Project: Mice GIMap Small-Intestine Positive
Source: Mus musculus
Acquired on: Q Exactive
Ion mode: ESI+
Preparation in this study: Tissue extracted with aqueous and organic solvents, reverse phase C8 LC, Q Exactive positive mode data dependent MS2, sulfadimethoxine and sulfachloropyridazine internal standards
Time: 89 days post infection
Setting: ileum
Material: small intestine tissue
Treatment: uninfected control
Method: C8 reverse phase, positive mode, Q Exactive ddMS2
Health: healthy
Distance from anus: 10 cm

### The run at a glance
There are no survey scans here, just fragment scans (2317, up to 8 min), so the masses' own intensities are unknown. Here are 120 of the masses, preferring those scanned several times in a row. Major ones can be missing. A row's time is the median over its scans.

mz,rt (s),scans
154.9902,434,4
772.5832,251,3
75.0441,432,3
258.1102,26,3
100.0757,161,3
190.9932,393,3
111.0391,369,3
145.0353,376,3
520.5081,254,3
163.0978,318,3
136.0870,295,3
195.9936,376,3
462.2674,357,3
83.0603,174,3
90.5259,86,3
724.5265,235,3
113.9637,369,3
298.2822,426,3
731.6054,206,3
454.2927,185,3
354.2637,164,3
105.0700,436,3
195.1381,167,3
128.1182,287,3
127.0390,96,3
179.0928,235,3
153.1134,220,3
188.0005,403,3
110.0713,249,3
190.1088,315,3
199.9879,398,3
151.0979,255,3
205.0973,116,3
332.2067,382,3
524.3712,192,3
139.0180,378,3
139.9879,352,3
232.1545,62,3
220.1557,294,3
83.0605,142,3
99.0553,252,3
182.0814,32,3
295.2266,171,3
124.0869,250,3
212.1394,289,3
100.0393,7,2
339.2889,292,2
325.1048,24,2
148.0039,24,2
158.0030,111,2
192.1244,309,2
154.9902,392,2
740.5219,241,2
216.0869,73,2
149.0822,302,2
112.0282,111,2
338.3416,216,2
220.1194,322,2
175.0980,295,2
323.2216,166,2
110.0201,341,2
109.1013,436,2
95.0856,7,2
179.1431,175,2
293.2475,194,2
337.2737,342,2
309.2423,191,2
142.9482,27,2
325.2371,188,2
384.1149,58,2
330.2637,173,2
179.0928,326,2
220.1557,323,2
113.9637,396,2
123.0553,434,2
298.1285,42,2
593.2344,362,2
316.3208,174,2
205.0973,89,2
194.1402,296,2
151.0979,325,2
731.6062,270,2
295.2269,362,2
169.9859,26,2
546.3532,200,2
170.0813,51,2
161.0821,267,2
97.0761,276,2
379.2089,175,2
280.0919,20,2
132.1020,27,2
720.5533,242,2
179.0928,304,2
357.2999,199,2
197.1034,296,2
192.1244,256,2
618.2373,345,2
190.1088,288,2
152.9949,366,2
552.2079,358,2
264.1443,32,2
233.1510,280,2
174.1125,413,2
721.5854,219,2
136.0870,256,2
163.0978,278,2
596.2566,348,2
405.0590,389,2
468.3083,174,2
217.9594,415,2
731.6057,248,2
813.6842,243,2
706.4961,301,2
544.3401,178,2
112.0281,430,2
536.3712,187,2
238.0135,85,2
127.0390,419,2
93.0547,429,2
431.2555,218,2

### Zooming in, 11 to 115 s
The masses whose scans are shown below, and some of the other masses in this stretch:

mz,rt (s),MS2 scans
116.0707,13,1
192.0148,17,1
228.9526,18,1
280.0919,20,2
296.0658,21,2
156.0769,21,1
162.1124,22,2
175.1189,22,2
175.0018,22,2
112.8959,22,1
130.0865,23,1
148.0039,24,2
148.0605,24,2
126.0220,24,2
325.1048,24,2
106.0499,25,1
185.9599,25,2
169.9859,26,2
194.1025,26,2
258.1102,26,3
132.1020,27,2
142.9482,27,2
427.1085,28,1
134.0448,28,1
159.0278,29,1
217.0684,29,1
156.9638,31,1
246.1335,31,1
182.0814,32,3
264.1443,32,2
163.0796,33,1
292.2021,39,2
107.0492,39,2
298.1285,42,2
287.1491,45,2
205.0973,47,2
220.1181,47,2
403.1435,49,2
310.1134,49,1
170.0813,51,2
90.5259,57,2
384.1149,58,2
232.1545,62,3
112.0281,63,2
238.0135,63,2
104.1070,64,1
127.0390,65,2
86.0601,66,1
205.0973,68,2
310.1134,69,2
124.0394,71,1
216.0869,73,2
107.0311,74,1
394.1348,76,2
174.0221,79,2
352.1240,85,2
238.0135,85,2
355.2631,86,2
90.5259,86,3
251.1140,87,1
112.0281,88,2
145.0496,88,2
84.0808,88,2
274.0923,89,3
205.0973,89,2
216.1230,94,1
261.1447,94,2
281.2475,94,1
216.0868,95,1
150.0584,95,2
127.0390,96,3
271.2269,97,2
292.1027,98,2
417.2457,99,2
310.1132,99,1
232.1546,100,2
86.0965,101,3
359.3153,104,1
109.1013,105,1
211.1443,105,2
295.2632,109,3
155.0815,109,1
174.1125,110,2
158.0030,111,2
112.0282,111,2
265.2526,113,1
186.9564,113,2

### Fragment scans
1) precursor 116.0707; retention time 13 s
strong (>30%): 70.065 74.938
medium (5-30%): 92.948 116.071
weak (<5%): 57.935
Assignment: The ion is C5H10NO2+. May be an in-source fragment. Estimated probability 0.99.
Fragment ions: 116.071: C5H10NO2+ precursor; 70.065: C4H8N+

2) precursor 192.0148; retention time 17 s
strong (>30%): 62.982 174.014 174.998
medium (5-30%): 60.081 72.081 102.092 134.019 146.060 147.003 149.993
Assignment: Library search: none. No confident formula.

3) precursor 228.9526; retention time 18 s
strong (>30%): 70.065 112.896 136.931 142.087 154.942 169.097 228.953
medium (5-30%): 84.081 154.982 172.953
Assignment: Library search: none. No confident formula.

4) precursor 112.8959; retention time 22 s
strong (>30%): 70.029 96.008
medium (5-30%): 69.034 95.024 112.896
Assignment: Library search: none. No confident formula.

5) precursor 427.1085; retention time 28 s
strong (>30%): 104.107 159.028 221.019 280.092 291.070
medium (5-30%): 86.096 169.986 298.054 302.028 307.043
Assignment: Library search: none. No confident formula. Small ions: 104.107 C5H14NO+, 86.096 C5H12N+.

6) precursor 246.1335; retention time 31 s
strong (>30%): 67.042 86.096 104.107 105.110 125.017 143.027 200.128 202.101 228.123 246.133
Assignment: The ion is C11H20NO5+. Estimated probability 0.97.
Fragment ions: 246.133: C11H20NO5+ precursor; 228.123: C11H18NO4+; 200.128: C10H18NO3+; 104.107: C5H14NO+; 86.096: C5H12N+

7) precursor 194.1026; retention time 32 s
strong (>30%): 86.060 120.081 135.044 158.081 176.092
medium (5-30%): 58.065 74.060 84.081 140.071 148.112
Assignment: Likely formula C7H15NO5 ([M+H]+, ion C7H16NO5+). Estimated probability 0.90. Class: Organooxygen compounds.
Fragment ions: 176.092: C7H14NO4+; 158.081: C7H12NO3+; 140.071: C7H10NO2+; 86.060: C4H8NO+; 84.081: C5H10N+; 74.060: C3H8NO+; 58.065: C3H8N+
Possible structures for C7H15NO5 [M+H]+ (probability): 5-(ethylamino)oxane-2,3,4,6-tetrol, CCNC1C(O)OC(O)C(O)C1O, p=0.05; 2-(ethylaminooxy)-3,4,5-trihydroxypentanal, CCNOC(C=O)C(O)C(O)CO, p=0.04; N-Methylglucosamine, CNC(C=O)C(O)C(O)C(O)CO, p=0.03; other, p=0.88

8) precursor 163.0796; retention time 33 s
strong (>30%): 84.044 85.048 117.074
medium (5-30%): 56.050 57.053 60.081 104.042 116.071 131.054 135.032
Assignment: The ion is C6H12NO4+. The selected precursor is its M+1 isotope peak.

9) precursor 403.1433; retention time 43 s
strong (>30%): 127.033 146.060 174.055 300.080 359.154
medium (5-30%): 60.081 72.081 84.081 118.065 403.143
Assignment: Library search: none. Tentative formulas, best first: C19H23N4O4S+, score 0.75. Top candidate: [M+H]+ of C19H22N4O4S. Under C19H23N4O4S+: assigned product ions: 359.154 C18H23N4O2S+, 300.080 C15H14N3O2S+, 174.055 C10H8NO2+, 146.060 C9H8NO+, 127.033 C5H7N2S+, 118.065 C8H8N+, 84.081 C5H10N+, 72.081 C4H10N+, 60.081 C3H10N+. Precursor loses CO2 to 359.154.

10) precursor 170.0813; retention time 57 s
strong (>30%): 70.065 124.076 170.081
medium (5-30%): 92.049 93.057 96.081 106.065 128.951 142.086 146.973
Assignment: The ion is C8H12NO3+. Estimated probability 0.95.
Fragment ions: 170.081: C8H12NO3+ precursor; 142.086: C7H12NO2+; 124.076: C7H10NO+; 106.065: C7H8N+; 96.081: C6H10N+; 93.057: C6H7N+•; 92.049: C6H6N+; 70.065: C4H8N+

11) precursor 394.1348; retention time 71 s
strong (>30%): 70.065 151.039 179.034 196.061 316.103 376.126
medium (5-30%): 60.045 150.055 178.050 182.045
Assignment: [M+H]+ of C15H23NO11; a weak lead is CC(=O)NC1C(O)CC(O)(C(=O)O)OC1C(OC(C)=O)C(O)COC(C)=O or something close to it. Estimated probability 0.51.
Fragment ions: 316.103: C13H18NO8+; 196.061: C9H10NO4+; 182.045: C8H8NO4+; 179.034: C9H7O4+; 178.050: C9H8NO3+; 151.039: C8H7O3+; 150.055: C8H8NO2+; 70.065: C4H8N+; 60.045: C2H6NO+
Possible structures for C15H23NO11 [M+H]+ (probability): CC(=O)NC1C(O)CC(O)(C(=O)O)OC1C(OC(C)=O)C(O)COC(C)=O, p=0.31; CC(=O)NC1C(O)CC(O)(C(=O)O)OC1C(O)C(COC(C)=O)OC(C)=O, p=0.14; CC(=O)NC(C(O)CC(=O)C(=O)O)C(O)C(OC(C)=O)C(O)COC(C)=O, p=0.06; CC(=O)NC(C(O)CC(=O)C(=O)O)C(O)C(O)C(COC(C)=O)OC(C)=O, p=0.04; other, p=0.45

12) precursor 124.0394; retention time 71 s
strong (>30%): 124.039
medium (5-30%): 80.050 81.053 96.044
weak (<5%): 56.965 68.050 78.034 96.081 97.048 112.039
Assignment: The ion is C6H6NO2+. Estimated probability 1.00.
Fragment ions: 124.039: C6H6NO2+ precursor; 96.044: C5H6NO+; 80.050: C5H6N+; 78.034: C5H4N+; 68.050: C4H6N+

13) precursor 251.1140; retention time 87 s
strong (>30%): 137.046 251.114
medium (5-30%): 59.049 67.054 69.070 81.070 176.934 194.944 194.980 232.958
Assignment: Tentative composition C11H15N4O3+. Estimated probability 0.75.
Fragment ions: 251.114: C11H15N4O3+ precursor; 137.046: C5H5N4O+; 81.070: C6H9+; 69.070: C5H9+; 67.054: C5H7+; 59.049: C3H7O+

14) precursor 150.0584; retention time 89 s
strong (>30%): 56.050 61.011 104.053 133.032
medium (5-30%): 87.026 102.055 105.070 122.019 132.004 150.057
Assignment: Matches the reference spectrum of Methionine. Formula C5H11NO2S, ion [M+H]+, structure CSCCC(N)C(=O)O.
Fragment ions: 133.032: C5H9O2S+; 104.053: C4H10NS+; 102.055: C4H8NO2+; 87.026: C4H7S+; 61.011: C2H5S+; 56.050: C3H6N+

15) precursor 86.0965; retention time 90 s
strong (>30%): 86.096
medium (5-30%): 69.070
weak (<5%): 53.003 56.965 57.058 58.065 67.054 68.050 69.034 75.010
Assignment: The ion is C5H12N+. May be an in-source fragment. Estimated probability 1.00.
Fragment ions: 86.096: C5H12N+ precursor; 69.070: C5H9+; 58.065: C3H8N+

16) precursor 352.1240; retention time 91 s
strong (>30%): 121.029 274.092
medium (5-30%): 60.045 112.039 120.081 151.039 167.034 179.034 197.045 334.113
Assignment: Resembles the [M+H]+ spectrum of Aceneuramic acid (CC(=O)NC(C(O)CC(=O)C(=O)O)C(O)C(O)C(O)CO, m/z 310.1133); the precursor differs by +C2H2O. That gives C13H21NO10 ([M+H]+). Most simply an acetyl group added, position undetermined. Treat the relationship as a lead only.
Fragment ions: 334.113: C13H20NO9+; 274.092: C11H16NO7+; 179.034: C9H7O4+; 167.034: C8H7O4+; 151.039: C8H7O3+; 121.029: C7H5O2+; 112.039: C5H6NO2+; 60.045: C2H6NO+

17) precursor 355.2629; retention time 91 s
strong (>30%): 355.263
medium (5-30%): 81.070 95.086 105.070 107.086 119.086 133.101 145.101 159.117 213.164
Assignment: The ion is C24H35O2+. Estimated probability 1.00.
Fragment ions: 355.263: C24H35O2+ precursor; 213.164: C16H21+; 159.117: C12H15+; 145.101: C11H13+; 133.101: C10H13+; 119.086: C9H11+; 107.086: C8H11+; 105.070: C8H9+; 95.086: C7H11+; 81.070: C6H9+

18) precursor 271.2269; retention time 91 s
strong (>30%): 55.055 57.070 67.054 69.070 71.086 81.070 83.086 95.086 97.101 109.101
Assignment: The ion is best explained as C16H31O3+.
Fragment ions: 109.101: C8H13+; 97.101: C7H13+; 95.086: C7H11+; 83.086: C6H11+; 81.070: C6H9+; 71.086: C5H11+; 69.070: C5H9+; 67.054: C5H7+; 57.070: C4H9+; 55.055: C4H7+

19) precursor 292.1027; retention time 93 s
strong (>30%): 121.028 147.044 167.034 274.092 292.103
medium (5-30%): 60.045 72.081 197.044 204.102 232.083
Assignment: The ion is C11H18NO8+. Estimated probability 1.00. Class: Organooxygen compounds.
Fragment ions: 292.103: C11H18NO8+ precursor; 274.092: C11H16NO7+; 232.083: C9H14NO6+; 197.044: C9H9O5+; 167.034: C8H7O4+; 147.044: C9H7O2+; 121.028: C7H5O2+; 72.081: C4H10N+; 60.045: C2H6NO+

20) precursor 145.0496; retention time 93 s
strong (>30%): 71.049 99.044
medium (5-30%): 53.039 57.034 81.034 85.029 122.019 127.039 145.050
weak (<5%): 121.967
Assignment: The ion is C6H9O4+. Estimated probability 1.00.
Fragment ions: 145.050: C6H9O4+ precursor; 127.039: C6H7O3+; 99.044: C5H7O2+; 85.029: C4H5O2+; 81.034: C5H5O+; 71.049: C4H7O+; 57.034: C3H5O+; 53.039: C4H5+

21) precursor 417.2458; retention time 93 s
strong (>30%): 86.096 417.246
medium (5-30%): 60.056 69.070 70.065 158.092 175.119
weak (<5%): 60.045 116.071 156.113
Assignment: Likely formula C17H32N6O6 ([M+H]+, ion C17H33N6O6+). Estimated probability 0.99.
Fragment ions: 417.246: C17H33N6O6+ precursor; 175.119: C6H15N4O2+; 158.092: C6H12N3O2+; 156.113: C7H14N3O+; 116.071: C5H10NO2+; 86.096: C5H12N+; 70.065: C4H8N+; 69.070: C5H9+; 60.045: C2H6NO+

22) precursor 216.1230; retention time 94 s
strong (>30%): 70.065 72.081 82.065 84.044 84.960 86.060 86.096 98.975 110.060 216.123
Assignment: Likely formula C10H17NO4 ([M+H]+, ion C10H18NO4+). Estimated probability 0.81.
Fragment ions: 216.123: C10H18NO4+ precursor; 110.060: C6H8NO+; 86.096: C5H12N+; 86.060: C4H8NO+; 84.044: C4H6NO+; 82.065: C5H8N+; 72.081: C4H10N+; 70.065: C4H8N+

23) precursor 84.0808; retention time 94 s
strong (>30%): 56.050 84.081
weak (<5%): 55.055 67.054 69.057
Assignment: The ion is C5H10N+. Estimated probability 1.00.
Fragment ions: 84.081: C5H10N+ precursor; 67.054: C5H7+; 56.050: C3H6N+; 55.055: C4H7+

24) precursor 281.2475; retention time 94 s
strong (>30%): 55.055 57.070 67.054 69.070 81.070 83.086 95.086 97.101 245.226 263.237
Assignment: Lipid FA 18:2 (C18H32O2, [M+H]+), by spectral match.
Fragment ions: 263.237: C18H31O+; 245.226: C18H29+; 97.101: C7H13+; 95.086: C7H11+; 83.086: C6H11+; 81.070: C6H9+; 69.070: C5H9+; 67.054: C5H7+; 57.070: C4H9+; 55.055: C4H7+

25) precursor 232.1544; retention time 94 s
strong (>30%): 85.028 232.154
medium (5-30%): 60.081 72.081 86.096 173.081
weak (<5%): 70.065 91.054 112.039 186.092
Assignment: Fragments are those of a acylcarnitine. Mass fits CAR 4:0, C11H21NO4, as [M+H]+.
Fragment ions: 232.154: C11H22NO4+ precursor; 173.081: C8H13O4+; 86.096: C5H12N+; 85.028: C4H5O2+; 72.081: C4H10N+; 60.081: C3H10N+

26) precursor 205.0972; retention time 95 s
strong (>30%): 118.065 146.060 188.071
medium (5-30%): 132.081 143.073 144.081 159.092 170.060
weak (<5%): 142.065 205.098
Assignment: Level 2: Tryptophan | C11H12N2O2 | [M+H]+ | NC(Cc1c[nH]c2ccccc12)C(=O)O.
Fragment ions: 205.098: C11H13N2O2+ precursor; 188.071: C11H10NO2+; 170.060: C11H8NO+; 159.092: C10H11N2+ tryptophan immonium; 146.060: C9H8NO+; 144.081: C10H10N+; 142.065: C10H8N+; 132.081: C9H10N+; 118.065: C8H8N+

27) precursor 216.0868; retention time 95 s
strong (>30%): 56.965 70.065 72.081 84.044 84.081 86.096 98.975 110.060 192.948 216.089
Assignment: The ion is C9H14NO5+. Estimated probability 0.99.
Fragment ions: 216.089: C9H14NO5+ precursor; 110.060: C6H8NO+; 86.096: C5H12N+; 84.081: C5H10N+; 84.044: C4H6NO+; 72.081: C4H10N+; 70.065: C4H8N+

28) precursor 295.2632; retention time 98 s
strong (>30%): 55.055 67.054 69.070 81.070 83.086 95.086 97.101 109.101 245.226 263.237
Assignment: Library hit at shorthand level: FA 18:1;O methyl ester | C19H36O3 | [M+H-H2O]+.
Fragment ions: 263.237: C18H31O+; 245.226: C18H29+; 109.101: C8H13+; 97.101: C7H13+; 95.086: C7H11+; 83.086: C6H11+; 81.070: C6H9+; 69.070: C5H9+; 67.054: C5H7+; 55.055: C4H7+

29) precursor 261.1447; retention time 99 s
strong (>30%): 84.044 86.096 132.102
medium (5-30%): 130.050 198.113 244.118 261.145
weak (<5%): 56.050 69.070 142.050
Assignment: [M+H]+ of gamma-Glutamylleucine (C11H20N2O5); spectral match. CC(C)CC(N=C(O)CCC(N)C(=O)O)C(=O)O Isomers are not excluded.
Fragment ions: 261.145: C11H21N2O5+ precursor; 244.118: C11H18NO5+; 198.113: C10H16NO3+; 142.050: C6H8NO3+; 132.102: C6H14NO2+; 130.050: C5H8NO3+; 86.096: C5H12N+; 84.044: C4H6NO+; 56.050: C3H6N+

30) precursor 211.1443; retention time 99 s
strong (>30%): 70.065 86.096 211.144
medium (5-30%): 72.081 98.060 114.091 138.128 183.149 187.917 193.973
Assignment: Level 3: C11H18N2O2 | [M+H]+ | Cyclo(proline-leucine) or isomer | CC(C)CC1NC(=O)C2CCCN2C1=O.
Fragment ions: 211.144: C11H19N2O2+ precursor; 183.149: C10H19N2O+; 138.128: C9H16N+; 114.091: C6H12NO+; 98.060: C5H8NO+; 86.096: C5H12N+; 70.065: C4H8N+

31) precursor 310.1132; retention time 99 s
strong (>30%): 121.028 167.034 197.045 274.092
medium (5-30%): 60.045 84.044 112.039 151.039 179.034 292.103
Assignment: Putatively N-acetylneuraminate (C11H19NO9, [M+H]+): CC(=O)NC1C(O)CC(O)(C(=O)O)OC1C(O)C(O)CO Ambiguous: Aceneuramic acid (CC(=O)NC(C(O)CC(=O)C(=O)O)C(O)C(O)C(O)CO) fits too.
Fragment ions: 292.103: C11H18NO8+; 274.092: C11H16NO7+; 197.045: C9H9O5+; 179.034: C9H7O4+; 167.034: C8H7O4+; 151.039: C8H7O3+; 121.028: C7H5O2+; 112.039: C5H6NO2+; 84.044: C4H6NO+; 60.045: C2H6NO+

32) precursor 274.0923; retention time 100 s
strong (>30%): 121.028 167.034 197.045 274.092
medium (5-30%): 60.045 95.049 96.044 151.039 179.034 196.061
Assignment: The ion is C11H16NO7+. Estimated probability 1.00.
Fragment ions: 274.092: C11H16NO7+ precursor; 197.045: C9H9O5+; 196.061: C9H10NO4+; 179.034: C9H7O4+; 167.034: C8H7O4+; 151.039: C8H7O3+; 121.028: C7H5O2+; 96.044: C5H6NO+; 95.049: C6H7O+; 60.045: C2H6NO+

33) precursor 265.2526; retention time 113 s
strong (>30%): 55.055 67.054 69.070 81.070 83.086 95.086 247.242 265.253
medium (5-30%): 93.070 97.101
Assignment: C18H34O2, seen as [M+H-H2O]+: FA 18:1.
Fragment ions: 265.253: C18H33O+ precursor; 247.242: C18H31+; 97.101: C7H13+; 95.086: C7H11+; 93.070: C7H9+; 83.086: C6H11+; 81.070: C6H9+; 69.070: C5H9+; 67.054: C5H7+; 55.055: C4H7+

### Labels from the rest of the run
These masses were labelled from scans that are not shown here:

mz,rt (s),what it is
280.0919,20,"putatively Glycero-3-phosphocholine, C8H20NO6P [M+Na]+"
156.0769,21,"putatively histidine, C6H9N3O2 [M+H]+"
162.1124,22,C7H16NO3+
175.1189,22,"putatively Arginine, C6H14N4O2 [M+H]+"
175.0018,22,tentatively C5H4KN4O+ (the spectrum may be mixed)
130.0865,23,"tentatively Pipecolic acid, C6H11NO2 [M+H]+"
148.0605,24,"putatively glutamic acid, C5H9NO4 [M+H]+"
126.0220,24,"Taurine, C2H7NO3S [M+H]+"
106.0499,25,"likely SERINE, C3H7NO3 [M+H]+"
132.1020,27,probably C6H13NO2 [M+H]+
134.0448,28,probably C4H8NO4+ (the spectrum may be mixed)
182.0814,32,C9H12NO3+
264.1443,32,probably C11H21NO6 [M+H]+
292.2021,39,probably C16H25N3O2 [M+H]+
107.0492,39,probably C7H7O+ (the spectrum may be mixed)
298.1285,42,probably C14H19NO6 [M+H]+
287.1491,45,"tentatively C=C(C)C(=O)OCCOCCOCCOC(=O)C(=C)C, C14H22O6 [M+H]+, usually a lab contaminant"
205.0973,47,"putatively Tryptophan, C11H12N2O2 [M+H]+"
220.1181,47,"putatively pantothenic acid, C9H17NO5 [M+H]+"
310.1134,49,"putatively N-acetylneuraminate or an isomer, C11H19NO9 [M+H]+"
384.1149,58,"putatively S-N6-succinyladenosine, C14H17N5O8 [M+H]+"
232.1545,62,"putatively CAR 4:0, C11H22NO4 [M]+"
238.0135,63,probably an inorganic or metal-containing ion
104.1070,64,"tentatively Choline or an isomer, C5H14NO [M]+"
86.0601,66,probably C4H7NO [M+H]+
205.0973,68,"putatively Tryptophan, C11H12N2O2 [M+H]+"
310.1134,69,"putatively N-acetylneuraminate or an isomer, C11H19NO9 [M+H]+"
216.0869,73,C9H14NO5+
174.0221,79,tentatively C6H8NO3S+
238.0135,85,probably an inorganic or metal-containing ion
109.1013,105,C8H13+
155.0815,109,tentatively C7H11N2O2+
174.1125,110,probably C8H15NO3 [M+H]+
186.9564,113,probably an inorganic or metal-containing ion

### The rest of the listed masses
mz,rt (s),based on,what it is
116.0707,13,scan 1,C5H10NO2+
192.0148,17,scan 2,unlabelled
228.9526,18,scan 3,unlabelled
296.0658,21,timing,probably [M+K]+ of the molecule that gives 280.0919 (putatively Glycero-3-phosphocholine)
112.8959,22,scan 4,unlabelled
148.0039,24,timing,probably [M+Na]+ of the molecule that gives 126.0220 (Taurine)
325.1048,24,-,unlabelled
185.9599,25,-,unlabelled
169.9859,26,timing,probably [M+2Na-H]+ of the molecule that gives 126.0220 (Taurine)
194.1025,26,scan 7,probably C7H15NO5 [M+H]+
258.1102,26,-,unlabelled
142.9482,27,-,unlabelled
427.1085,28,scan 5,unlabelled
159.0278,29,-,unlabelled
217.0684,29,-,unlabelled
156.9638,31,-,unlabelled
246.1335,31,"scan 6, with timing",probably [M+H-H2O]+ of the molecule that gives 264.1443 (C11H21NO6)
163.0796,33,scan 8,perhaps an isotope peak of C6H12NO4+
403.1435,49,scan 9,unlabelled
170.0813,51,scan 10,C8H12NO3+
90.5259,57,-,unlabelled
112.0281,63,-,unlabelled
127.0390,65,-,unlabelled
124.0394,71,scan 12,C6H6NO2+
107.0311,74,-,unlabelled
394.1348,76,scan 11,"tentatively CC(=O)NC1C(O)CC(O)(C(=O)O)OC1C(OC(C)=O)C(O)COC(C)=O or an isomer, C15H23NO11 [M+H]+"
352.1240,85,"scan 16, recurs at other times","probably C13H21NO10 [M+H]+ (perhaps background, or a peak's tail)"
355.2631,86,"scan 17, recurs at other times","C24H35O2+ (perhaps background, or a peak's tail)"
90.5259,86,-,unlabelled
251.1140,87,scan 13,tentatively C11H15N4O3+
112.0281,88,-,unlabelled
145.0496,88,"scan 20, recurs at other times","C6H9O4+ (perhaps background, or a peak's tail)"
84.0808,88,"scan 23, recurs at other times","C5H10N+ (perhaps background, or a peak's tail)"
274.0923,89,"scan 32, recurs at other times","C11H16NO7+ (perhaps background, or a peak's tail)"
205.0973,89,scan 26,"putatively Tryptophan, C11H12N2O2 [M+H]+"
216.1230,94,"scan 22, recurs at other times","probably C10H17NO4 [M+H]+ (perhaps background, or a peak's tail)"
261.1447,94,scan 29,"putatively gamma-Glutamylleucine or an isomer, C11H20N2O5 [M+H]+"
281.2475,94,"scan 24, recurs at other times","putatively FA 18:2, C18H32O2 [M+H]+ (perhaps background, or a peak's tail)"
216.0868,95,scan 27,C9H14NO5+
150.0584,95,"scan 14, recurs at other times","putatively Methionine, C5H11NO2S [M+H]+ (perhaps background, or a peak's tail)"
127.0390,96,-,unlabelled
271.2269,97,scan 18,C16H31O3+
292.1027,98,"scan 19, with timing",probably [M+H-H2O]+ of the molecule that gives 310.1132 (putatively N-acetylneuraminate or an isomer)
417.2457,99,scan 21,probably C17H32N6O6 [M+H]+
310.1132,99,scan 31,"putatively N-acetylneuraminate or an isomer, C11H19NO9 [M+H]+"
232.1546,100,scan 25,"CAR 4:0, C11H21NO4 [M+H]+"
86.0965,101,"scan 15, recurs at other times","C5H12N+ (perhaps background, or a peak's tail)"
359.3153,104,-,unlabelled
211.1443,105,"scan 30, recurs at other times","tentatively Cyclo(proline-leucine) or an isomer, C11H18N2O2 [M+H]+ (perhaps background, or a peak's tail)"
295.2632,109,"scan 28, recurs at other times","putatively FA 18:1;O methyl ester, C19H36O3 [M+H-H2O]+ (perhaps background, or a peak's tail)"
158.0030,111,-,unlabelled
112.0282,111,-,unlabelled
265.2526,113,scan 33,"putatively FA 18:1, C18H34O2 [M+H-H2O]+"

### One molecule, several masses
- At 20 s, 2 masses probably come from one molecule, putatively Glycero-3-phosphocholine (C8H20NO6P): 280.0919 [M+Na]+ and 296.0658 [M+K]+.
- At 24 s, 3 masses probably come from one molecule, Taurine (C2H7NO3S): 126.0220 [M+H]+, 148.0039 [M+Na]+ and 169.9859 [M+2Na-H]+.
- At 32 s, 2 masses probably come from one molecule, C11H21NO6: 264.1443 [M+H]+ and 246.1335 [M+H-H2O]+.
- At 99 s, 2 masses probably come from one molecule, putatively N-acetylneuraminate or an isomer (C11H19NO9): 310.1132 [M+H]+ and 292.1027 [M+H-H2O]+.